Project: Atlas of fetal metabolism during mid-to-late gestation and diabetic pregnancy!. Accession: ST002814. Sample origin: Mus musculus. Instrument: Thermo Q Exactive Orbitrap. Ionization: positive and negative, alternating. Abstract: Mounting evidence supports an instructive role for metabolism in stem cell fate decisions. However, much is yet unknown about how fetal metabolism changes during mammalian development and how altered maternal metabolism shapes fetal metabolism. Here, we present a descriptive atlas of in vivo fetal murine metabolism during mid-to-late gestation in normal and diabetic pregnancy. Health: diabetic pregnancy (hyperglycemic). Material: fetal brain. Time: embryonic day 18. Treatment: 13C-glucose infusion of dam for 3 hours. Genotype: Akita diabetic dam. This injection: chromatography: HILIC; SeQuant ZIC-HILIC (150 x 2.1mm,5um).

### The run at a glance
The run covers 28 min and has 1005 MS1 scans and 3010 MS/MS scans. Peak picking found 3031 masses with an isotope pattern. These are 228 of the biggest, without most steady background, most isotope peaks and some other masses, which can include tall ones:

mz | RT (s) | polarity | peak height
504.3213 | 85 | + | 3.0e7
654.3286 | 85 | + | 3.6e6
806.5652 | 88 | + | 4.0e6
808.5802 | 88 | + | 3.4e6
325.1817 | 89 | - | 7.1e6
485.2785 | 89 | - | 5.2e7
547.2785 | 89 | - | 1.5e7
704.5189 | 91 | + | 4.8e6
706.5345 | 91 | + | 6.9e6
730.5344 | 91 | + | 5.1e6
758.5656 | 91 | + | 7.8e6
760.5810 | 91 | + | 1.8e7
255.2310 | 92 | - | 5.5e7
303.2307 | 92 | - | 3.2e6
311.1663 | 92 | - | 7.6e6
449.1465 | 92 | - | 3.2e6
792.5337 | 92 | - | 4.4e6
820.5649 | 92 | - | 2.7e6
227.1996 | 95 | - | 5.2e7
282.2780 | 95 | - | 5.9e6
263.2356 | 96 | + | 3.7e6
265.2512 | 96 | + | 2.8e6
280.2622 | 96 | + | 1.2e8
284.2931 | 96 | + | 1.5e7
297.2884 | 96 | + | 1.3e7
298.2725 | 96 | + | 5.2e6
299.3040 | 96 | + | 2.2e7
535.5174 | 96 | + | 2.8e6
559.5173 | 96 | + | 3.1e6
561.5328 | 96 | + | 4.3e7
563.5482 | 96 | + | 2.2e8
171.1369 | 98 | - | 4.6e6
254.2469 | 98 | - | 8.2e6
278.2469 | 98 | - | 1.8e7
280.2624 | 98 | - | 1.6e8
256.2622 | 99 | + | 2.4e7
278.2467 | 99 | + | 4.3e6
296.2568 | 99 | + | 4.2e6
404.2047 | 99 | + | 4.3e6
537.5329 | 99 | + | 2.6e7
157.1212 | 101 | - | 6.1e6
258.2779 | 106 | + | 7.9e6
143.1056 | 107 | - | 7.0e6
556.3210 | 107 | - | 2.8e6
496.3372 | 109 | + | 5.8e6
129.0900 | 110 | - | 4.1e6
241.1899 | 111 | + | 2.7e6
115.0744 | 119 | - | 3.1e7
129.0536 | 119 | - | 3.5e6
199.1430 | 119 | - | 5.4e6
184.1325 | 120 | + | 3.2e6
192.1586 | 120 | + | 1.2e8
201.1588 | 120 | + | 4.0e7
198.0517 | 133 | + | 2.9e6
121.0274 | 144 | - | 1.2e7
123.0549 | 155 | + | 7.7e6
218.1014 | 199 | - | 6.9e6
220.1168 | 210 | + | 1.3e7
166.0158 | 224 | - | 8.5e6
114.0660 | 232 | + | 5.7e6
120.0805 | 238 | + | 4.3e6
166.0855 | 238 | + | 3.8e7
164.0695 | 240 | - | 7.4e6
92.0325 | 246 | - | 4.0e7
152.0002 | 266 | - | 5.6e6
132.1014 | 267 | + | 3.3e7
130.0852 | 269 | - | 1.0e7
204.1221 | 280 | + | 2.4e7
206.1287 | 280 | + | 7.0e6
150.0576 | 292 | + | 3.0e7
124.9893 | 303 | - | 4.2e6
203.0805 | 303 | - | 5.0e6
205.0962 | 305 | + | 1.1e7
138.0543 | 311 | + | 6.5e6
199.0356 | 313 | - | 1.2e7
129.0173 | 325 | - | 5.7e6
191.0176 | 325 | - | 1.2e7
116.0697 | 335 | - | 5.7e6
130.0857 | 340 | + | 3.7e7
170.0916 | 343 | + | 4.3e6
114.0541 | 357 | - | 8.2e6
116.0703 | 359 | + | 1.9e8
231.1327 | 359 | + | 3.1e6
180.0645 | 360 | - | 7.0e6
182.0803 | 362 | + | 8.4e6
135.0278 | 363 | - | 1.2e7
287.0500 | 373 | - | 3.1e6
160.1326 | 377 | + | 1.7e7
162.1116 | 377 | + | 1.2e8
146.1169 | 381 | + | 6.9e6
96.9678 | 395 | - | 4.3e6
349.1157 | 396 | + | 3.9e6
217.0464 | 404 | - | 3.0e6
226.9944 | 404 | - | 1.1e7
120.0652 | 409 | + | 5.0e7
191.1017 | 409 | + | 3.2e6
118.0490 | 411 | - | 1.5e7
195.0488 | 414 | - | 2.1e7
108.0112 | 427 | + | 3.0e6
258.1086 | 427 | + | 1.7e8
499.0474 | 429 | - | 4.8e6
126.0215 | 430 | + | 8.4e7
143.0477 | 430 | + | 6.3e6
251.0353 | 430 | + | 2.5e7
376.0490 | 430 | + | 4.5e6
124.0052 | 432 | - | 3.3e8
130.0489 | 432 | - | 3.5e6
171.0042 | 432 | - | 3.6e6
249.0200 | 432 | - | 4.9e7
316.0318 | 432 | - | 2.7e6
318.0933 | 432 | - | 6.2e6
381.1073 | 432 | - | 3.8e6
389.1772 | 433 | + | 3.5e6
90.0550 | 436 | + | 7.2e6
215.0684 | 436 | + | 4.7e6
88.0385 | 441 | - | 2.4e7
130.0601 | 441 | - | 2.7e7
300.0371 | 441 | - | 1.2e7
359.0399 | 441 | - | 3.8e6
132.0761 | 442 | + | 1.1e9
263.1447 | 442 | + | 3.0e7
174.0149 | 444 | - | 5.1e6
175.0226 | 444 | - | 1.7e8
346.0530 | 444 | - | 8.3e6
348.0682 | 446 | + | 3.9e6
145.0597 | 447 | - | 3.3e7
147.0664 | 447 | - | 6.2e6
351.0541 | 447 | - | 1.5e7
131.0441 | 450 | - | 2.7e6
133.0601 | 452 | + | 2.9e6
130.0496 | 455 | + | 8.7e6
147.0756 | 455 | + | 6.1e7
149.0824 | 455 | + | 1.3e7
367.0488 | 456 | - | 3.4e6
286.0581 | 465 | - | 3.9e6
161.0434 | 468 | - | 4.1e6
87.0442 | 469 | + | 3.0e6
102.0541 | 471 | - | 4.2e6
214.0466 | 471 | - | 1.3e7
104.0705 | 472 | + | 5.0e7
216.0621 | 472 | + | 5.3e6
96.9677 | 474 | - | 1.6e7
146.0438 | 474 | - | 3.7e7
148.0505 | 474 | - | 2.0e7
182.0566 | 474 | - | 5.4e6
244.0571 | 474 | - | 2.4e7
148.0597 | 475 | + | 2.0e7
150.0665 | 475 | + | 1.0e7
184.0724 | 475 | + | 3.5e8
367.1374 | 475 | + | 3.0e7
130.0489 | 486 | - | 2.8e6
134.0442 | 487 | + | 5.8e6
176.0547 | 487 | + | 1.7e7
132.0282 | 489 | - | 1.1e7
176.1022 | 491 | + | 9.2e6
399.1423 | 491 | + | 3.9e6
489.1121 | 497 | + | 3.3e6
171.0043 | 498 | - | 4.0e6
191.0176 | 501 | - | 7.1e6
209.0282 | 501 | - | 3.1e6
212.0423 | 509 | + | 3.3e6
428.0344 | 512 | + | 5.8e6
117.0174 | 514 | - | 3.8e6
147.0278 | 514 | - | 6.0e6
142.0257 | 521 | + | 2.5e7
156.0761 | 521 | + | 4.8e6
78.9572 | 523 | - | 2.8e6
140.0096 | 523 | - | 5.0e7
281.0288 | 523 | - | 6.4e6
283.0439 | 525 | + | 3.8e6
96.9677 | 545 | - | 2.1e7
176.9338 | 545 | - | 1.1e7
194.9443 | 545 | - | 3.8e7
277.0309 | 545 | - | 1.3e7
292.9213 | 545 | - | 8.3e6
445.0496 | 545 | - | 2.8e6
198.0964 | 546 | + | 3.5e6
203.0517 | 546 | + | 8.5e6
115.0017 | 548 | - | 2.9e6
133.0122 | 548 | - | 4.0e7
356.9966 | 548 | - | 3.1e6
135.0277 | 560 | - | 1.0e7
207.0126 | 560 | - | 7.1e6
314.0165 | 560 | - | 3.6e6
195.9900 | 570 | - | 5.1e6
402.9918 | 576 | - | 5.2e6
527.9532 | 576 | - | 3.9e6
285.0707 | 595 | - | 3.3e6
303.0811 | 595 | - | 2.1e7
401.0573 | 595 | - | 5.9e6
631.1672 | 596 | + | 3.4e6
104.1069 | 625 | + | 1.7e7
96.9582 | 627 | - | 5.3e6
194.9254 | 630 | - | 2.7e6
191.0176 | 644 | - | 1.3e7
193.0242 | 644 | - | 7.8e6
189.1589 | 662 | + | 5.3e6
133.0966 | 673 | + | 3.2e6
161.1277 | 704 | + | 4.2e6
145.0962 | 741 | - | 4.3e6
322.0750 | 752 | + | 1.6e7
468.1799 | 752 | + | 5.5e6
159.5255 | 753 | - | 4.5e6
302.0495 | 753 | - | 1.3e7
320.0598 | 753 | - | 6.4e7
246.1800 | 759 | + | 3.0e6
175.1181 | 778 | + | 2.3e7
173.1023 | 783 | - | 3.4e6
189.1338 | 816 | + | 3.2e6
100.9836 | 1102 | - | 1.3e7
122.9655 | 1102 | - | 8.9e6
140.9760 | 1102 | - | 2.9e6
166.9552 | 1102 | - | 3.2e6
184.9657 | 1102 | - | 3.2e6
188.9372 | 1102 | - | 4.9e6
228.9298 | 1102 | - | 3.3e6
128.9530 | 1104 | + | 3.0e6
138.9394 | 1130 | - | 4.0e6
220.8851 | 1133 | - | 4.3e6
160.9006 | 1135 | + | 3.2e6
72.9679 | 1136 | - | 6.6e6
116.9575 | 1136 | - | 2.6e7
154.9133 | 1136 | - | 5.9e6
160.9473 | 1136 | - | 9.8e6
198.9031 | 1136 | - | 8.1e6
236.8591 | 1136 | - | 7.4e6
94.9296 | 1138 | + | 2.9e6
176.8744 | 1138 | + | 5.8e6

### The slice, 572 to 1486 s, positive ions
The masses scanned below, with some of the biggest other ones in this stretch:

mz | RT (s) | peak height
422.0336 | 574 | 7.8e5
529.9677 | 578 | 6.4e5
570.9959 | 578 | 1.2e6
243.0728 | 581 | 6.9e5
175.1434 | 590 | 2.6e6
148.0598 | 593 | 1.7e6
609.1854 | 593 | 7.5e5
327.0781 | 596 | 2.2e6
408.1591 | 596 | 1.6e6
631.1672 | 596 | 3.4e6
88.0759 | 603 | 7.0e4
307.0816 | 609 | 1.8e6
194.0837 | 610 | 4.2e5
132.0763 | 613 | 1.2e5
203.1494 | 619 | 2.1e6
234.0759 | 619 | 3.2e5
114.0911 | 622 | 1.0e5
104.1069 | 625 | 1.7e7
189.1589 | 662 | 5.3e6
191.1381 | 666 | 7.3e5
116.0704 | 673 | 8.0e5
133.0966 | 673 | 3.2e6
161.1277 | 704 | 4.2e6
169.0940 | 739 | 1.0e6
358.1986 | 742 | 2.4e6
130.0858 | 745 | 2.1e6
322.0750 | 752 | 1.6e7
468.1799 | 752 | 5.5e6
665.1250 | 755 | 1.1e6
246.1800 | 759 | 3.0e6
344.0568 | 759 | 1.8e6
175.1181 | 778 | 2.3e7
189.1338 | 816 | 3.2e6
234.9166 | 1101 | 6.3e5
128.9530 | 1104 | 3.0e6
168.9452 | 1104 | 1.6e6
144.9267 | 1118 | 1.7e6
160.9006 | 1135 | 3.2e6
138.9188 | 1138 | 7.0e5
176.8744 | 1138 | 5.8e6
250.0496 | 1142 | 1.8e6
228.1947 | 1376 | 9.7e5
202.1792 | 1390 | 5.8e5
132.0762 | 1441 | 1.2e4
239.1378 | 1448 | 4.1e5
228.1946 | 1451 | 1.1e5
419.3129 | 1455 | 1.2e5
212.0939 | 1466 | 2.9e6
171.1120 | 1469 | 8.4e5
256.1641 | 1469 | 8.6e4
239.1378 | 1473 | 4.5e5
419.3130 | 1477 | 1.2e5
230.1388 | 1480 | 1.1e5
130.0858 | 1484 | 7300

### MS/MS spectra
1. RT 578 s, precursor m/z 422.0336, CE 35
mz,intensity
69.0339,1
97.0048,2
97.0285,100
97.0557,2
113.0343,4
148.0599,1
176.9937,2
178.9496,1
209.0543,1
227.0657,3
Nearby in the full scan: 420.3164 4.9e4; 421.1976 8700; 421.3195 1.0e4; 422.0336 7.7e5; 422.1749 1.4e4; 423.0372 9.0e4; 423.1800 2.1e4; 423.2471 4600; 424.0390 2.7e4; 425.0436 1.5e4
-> [M+NH4]+ of C9H14N2O12P2, probably Uridine 5'-diphosphate, O=c1ccn(C2OC(COP(=O)(O)OP(=O)(O)O)C(O)C2O)c(=O)[nH]1.
Possible structures for C9H14N2O12P2 [M+NH4]+ (probability):
Uridine 5'-diphosphate, O=c1ccn(C2OC(COP(=O)(O)OP(=O)(O)O)C(O)C2O)c(=O)[nH]1: 0.88
not listed: 0.12
Peak formulas, by exact mass:
m/z 97.0285 C5H5O2+

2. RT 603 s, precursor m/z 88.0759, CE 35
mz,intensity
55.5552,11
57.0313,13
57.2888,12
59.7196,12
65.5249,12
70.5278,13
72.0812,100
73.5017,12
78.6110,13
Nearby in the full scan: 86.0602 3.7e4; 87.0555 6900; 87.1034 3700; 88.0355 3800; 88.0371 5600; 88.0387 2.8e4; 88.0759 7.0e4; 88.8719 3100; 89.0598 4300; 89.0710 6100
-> Best ion formula, uncertain: C4H10NO+.

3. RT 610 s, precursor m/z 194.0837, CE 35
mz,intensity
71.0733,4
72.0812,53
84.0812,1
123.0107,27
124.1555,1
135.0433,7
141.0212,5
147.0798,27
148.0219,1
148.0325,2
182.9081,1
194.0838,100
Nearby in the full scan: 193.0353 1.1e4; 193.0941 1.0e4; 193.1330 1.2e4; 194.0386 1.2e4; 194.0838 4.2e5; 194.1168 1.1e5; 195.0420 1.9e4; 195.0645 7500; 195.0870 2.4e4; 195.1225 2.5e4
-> Best ion formula, uncertain: C7H16NO3S+.
Peak formulas, by exact mass:
m/z 72.0812 C4H10N+
m/z 123.0107 C3H7O3S+
m/z 194.0838 precursor

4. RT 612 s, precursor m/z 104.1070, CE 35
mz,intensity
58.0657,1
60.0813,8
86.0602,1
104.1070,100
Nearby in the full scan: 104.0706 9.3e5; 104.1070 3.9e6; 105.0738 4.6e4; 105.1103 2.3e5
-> [M]+ of C5H14NO, probably Choline, C[N+](C)(C)CCO.
Possible structures for C5H14NO [M]+ (probability):
Choline, C[N+](C)(C)CCO: 0.89
not listed: 0.11
Peak formulas, by exact mass:
m/z 58.0657 C3H8N+ dimethyliminium
m/z 60.0813 C3H10N+ protonated trimethylamine
m/z 104.1070 precursor

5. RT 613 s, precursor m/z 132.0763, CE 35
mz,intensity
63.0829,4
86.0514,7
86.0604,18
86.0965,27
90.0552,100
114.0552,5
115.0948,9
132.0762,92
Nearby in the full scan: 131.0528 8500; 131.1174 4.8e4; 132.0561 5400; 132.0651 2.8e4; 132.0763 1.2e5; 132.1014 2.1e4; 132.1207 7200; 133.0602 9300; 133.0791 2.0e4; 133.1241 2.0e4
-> Fragments with one fitting formula: 90.0552 C3H8NO2+, 86.0604 C4H8NO+. No formula scored well. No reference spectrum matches.

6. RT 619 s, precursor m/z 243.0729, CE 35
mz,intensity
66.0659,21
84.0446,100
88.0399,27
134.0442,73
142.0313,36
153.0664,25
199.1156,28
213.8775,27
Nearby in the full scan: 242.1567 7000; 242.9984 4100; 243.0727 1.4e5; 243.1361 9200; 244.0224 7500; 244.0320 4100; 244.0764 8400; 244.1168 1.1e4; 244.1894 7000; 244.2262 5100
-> Fragments with one fitting formula: 88.0399 C3H6NO2+, 84.0446 C4H6NO+. Possible markers: 84.0446 (glutamate or glutamine fragment). No formula scored well. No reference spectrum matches.

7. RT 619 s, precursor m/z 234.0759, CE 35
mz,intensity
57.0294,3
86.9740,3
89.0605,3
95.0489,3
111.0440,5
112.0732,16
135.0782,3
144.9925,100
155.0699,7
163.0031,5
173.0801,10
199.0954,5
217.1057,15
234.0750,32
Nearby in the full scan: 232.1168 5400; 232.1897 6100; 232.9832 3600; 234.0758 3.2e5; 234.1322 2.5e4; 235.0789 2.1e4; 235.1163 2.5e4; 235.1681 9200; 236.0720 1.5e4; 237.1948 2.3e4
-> Tentatively C[N+](C)(CCO)CCCS(=O)(=O)[O-] (C7H17NO4S, [M+Na]+). Likely class: Organic sulfonic acids and derivatives.
Possible structures for C7H17NO4S [M+Na]+ (probability):
C[N+](C)(CCO)CCCS(=O)(=O)[O-]: 0.58
not listed: 0.42
Peak formulas, by exact mass:
m/z 111.0440 C6H7O2+
m/z 112.0732 C4H11NNaO+
m/z 144.9925 C3H6NaO3S+
m/z 163.0031 C3H8NaO4S+
m/z 234.0750 precursor

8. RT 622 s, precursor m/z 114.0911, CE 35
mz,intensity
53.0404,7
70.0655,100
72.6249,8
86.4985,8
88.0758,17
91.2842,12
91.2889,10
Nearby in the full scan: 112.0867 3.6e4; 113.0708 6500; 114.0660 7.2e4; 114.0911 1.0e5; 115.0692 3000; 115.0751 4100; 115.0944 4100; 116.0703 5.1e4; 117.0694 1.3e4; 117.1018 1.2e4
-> Ion C6H12NO+, likely [M+H]+ of C6H11NO; structure open.
Possible structures for C6H11NO [M+H]+ (probability):
2,4,5-trimethyl-2,5-dihydro-1,3-oxazole, CC1=NC(C)OC1C: 0.14
not listed: 0.86
Peak formulas, by exact mass:
m/z 70.0655 C4H8N+
m/z 88.0758 C4H10NO+

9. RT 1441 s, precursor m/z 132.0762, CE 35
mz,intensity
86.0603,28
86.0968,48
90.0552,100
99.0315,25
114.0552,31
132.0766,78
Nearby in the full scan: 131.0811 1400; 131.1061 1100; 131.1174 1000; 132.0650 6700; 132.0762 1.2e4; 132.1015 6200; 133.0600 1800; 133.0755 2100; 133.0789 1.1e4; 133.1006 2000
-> Fragments with one fitting formula: 90.0552 C3H8NO2+, 86.0603 C4H8NO+. No formula scored well. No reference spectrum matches. The spectrum may be mixed.

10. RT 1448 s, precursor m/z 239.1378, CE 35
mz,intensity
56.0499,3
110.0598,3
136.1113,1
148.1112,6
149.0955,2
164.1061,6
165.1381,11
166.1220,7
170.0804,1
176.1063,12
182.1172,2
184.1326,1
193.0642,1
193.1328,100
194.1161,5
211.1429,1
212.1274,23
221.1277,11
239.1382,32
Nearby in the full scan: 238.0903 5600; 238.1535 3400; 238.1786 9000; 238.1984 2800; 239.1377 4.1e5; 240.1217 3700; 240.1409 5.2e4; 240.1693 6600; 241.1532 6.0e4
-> Composition C12H19N2O3+; not identified further. Likely class: Carboxylic acids and derivatives.
Possible structures for C12H18N2O3 [M+H]+ (probability):
O=C(O)C1C2CNCC(C2)C2CCCC(=O)N21: 0.04
2-amino-6-(2-formyl-5-methylpyrrol-1-yl)hexanoic acid, Cc1ccc(C=O)n1CCCCC(N)C(=O)O (in silico): 0.04
O=C(O)C1CC2(CN1)CC1(CCCC1)NC2=O: 0.03
not listed: 0.89
Peak formulas, by exact mass:
m/z 148.1112 C10H14N+
m/z 164.1061 C10H14NO+
m/z 165.1381 C10H17N2+
m/z 166.1220 C10H16NO+
m/z 176.1063 C11H14NO+
m/z 193.1328 C11H17N2O+
m/z 212.1274 C11H18NO3+
m/z 221.1277 C12H17N2O2+
m/z 239.1382 precursor

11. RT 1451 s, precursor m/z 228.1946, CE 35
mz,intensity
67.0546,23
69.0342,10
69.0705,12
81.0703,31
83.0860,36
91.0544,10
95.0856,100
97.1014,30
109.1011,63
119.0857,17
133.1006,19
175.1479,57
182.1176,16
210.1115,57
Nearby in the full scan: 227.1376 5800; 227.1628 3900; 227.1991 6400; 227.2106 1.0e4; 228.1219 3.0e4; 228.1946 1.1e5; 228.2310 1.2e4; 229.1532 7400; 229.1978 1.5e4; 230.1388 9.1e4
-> Composition C13H26NO2+; not identified further.
Peak formulas, by exact mass:
m/z 67.0546 C5H7+
m/z 69.0342 C4H5O+
m/z 69.0705 C5H9+
m/z 81.0703 C6H9+
m/z 83.0860 C6H11+
m/z 91.0544 C7H7+
m/z 95.0856 C7H11+
m/z 97.1014 C7H13+
m/z 109.1011 C8H13+
m/z 119.0857 C9H11+
m/z 133.1006 C10H13+
m/z 175.1479 C13H19+

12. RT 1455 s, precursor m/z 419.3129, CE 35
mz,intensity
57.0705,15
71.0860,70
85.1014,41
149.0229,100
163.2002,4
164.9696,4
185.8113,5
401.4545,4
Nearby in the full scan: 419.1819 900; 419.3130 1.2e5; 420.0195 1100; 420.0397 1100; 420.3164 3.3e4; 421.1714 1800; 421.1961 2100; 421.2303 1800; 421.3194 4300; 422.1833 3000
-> Precursor ion composition C26H43O4+; no structure assigned.
Peak formulas, by exact mass:
m/z 57.0705 C4H9+
m/z 71.0860 C5H11+
m/z 85.1014 C6H13+
m/z 149.0229 C8H5O3+

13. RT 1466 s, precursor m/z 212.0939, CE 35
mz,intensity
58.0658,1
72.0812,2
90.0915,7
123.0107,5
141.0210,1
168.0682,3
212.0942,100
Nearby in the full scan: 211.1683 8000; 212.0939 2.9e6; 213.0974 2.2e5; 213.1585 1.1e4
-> Composition C7H18NO4S+; not identified further. Likely class: Organic sulfonic acids and derivatives.
Peak formulas, by exact mass:
m/z 58.0658 C3H8N+
m/z 72.0812 C4H10N+
m/z 90.0915 C4H12NO+
m/z 123.0107 C3H7O3S+
m/z 141.0210 C3H9O4S+
m/z 168.0682 C5H14NO3S+
m/z 212.0942 precursor

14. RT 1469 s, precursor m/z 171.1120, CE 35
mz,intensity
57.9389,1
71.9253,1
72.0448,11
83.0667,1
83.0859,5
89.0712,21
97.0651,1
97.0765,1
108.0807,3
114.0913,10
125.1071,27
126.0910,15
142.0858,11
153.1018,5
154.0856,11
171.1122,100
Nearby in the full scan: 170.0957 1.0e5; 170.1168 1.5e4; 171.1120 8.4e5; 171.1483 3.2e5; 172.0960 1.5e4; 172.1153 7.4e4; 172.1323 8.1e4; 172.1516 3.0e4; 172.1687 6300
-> Composition C8H15N2O2+; not identified further.
Possible structures for C8H14N2O2 [M+H]+ (probability):
1,5-diazecane-2,6-dione, O=C1CCCCNC(=O)CCN1: 0.10
not listed: 0.90
Peak formulas, by exact mass:
m/z 72.0448 C3H6NO+
m/z 83.0859 C6H11+
m/z 89.0712 C3H9N2O+
m/z 108.0807 C7H10N+
m/z 114.0913 C6H12NO+
m/z 125.1071 C7H13N2+
m/z 126.0910 C7H12NO+
m/z 142.0858 C7H12NO2+
m/z 153.1018 C8H13N2O+
m/z 154.0856 C8H12NO2+
m/z 171.1122 precursor

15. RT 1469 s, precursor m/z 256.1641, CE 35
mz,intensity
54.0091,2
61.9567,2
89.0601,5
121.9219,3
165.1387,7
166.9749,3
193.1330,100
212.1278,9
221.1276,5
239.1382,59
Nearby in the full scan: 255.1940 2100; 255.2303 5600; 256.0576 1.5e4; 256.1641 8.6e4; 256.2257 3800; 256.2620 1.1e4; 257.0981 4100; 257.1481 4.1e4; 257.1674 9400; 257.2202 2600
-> Ion C12H22N3O3+, likely [M+NH4]+ of C12H18N2O3; structure open.
Peak formulas, by exact mass:
m/z 165.1387 C10H17N2+
m/z 193.1330 C11H17N2O+
m/z 212.1278 C11H18NO3+
m/z 221.1276 C12H17N2O2+
m/z 239.1382 C12H19N2O3+

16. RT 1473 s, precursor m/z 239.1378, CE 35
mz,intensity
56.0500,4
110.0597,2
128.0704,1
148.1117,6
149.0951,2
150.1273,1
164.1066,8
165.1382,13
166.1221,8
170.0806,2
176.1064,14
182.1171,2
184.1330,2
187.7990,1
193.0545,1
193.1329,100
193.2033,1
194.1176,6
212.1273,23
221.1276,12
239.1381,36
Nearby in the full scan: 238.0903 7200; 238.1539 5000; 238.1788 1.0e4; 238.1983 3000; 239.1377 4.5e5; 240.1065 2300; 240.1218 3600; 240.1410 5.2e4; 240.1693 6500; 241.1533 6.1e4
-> Composition C12H19N2O3+; not identified further. Likely class: Carboxylic acids and derivatives.
Peak formulas, by exact mass:
m/z 56.0500 C3H6N+
m/z 148.1117 C10H14N+
m/z 164.1066 C10H14NO+
m/z 165.1382 C10H17N2+
m/z 166.1221 C10H16NO+
m/z 176.1064 C11H14NO+
m/z 193.1329 C11H17N2O+
m/z 194.1176 C11H16NO2+
m/z 212.1273 C11H18NO3+
m/z 221.1276 C12H17N2O2+
m/z 239.1381 precursor

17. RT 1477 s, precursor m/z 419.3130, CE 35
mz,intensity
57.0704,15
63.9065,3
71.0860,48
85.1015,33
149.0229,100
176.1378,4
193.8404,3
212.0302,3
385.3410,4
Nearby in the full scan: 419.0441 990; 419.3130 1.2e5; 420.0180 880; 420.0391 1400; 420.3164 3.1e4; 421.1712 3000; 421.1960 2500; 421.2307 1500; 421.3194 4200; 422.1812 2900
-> Precursor ion composition C26H43O4+; no structure assigned.
Peak formulas, by exact mass:
m/z 57.0704 C4H9+
m/z 71.0860 C5H11+
m/z 85.1015 C6H13+
m/z 149.0229 C8H5O3+

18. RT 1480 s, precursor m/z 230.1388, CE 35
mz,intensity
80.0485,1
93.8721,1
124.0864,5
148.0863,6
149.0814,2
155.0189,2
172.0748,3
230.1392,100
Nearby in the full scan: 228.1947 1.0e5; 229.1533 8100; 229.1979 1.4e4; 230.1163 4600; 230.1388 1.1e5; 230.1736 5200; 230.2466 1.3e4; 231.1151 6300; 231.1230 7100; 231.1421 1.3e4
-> Composition C12H16N5+; not identified further.
Peak formulas, by exact mass:
m/z 80.0485 C5H6N+
m/z 124.0864 C6H10N3+
m/z 148.0863 C8H10N3+
m/z 149.0814 C7H9N4+
m/z 172.0748 C9H8N4+•
m/z 230.1392 precursor

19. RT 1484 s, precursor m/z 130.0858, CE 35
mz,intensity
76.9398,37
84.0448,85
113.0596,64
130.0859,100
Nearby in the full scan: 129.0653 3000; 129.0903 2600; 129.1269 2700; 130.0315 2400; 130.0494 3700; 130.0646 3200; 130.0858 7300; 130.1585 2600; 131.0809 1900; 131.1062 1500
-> Ion C6H12NO2+, likely [M+H]+ of C6H11NO2; structure open. The spectrum may be mixed.
Peak formulas, by exact mass:
m/z 84.0448 C4H6NO+
m/z 113.0596 C6H9O2+
m/z 130.0859 precursor

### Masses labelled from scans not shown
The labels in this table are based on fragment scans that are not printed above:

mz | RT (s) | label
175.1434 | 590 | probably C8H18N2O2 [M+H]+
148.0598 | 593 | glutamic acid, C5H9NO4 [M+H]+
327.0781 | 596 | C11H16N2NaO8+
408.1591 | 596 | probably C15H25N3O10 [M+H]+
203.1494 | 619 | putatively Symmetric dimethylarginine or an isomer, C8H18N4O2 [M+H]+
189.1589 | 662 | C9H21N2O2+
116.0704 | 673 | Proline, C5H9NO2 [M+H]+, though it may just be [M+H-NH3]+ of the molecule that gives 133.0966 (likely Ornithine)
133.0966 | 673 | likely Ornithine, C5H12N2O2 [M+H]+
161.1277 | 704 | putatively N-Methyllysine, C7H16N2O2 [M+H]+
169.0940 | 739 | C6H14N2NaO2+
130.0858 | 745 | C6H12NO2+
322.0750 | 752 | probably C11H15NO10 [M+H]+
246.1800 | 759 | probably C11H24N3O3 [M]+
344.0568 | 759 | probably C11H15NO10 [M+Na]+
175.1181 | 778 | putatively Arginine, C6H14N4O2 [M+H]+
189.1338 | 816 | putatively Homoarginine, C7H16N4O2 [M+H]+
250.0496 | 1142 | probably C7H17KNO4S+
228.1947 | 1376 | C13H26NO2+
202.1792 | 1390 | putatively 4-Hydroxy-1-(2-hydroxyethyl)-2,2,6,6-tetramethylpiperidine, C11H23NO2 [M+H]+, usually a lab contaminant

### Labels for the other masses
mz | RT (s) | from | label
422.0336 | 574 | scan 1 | likely Uridine 5'-diphosphate, C9H14N2O12P2 [M+NH4]+
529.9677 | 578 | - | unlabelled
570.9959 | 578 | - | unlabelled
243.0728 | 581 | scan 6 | unlabelled
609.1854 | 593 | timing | probably [2M+H]+ of the molecule that gives 327.0781 (C11H16N2O8)
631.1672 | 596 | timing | probably [2M+Na]+ of the molecule that gives 327.0781 (C11H16N2O8)
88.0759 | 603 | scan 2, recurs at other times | tentatively C4H10NO+ (perhaps background, or a peak's tail)
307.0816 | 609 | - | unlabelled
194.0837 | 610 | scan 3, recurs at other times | tentatively C7H16NO3S+ (perhaps background, or a peak's tail)
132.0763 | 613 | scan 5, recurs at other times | unlabelled (perhaps background, or a peak's tail)
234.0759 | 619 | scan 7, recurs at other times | tentatively C[N+](C)(CCO)CCCS(=O)(=O)[O-], C7H17NO4S [M+Na]+, usually a lab contaminant (perhaps background, or a peak's tail)
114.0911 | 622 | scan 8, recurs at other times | probably C6H11NO [M+H]+ (perhaps background, or a peak's tail)
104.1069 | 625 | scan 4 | likely Choline, C5H14NO [M]+
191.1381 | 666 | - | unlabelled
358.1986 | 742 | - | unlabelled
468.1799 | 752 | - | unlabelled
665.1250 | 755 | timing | probably [2M+Na]+ of the molecule that gives 322.0750 (C11H15NO10)
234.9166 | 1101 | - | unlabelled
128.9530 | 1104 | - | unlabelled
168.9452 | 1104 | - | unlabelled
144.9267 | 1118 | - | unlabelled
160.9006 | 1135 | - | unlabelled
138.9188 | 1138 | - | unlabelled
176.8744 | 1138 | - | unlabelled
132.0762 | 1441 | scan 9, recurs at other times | unlabelled (perhaps background, or a peak's tail)
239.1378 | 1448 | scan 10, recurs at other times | C12H19N2O3+ (perhaps background, or a peak's tail)
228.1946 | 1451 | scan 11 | C13H26NO2+
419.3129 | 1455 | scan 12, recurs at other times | C26H43O4+ (perhaps background, or a peak's tail)
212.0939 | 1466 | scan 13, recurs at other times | C7H18NO4S+ (perhaps background, or a peak's tail)
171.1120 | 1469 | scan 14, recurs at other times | C8H15N2O2+ (perhaps background, or a peak's tail)
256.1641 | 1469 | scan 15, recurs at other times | probably C12H18N2O3 [M+NH4]+ (perhaps background, or a peak's tail)
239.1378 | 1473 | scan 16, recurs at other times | C12H19N2O3+ (perhaps background, or a peak's tail)
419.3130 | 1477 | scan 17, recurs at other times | C26H43O4+ (perhaps background, or a peak's tail)
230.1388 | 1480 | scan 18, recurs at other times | C12H16N5+ (perhaps background, or a peak's tail)
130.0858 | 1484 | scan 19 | probably C6H11NO2 [M+H]+ (the spectrum may be mixed)

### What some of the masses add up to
- At 596 s, 3 masses probably come from one molecule, C11H16N2O8: 327.0781 [M+Na]+, 609.1854 [2M+H]+ and 631.1672 [2M+Na]+.
- At 752 s, 2 masses probably come from one molecule, C11H15NO10: 322.0750 [M+H]+ and 665.1250 [2M+Na]+.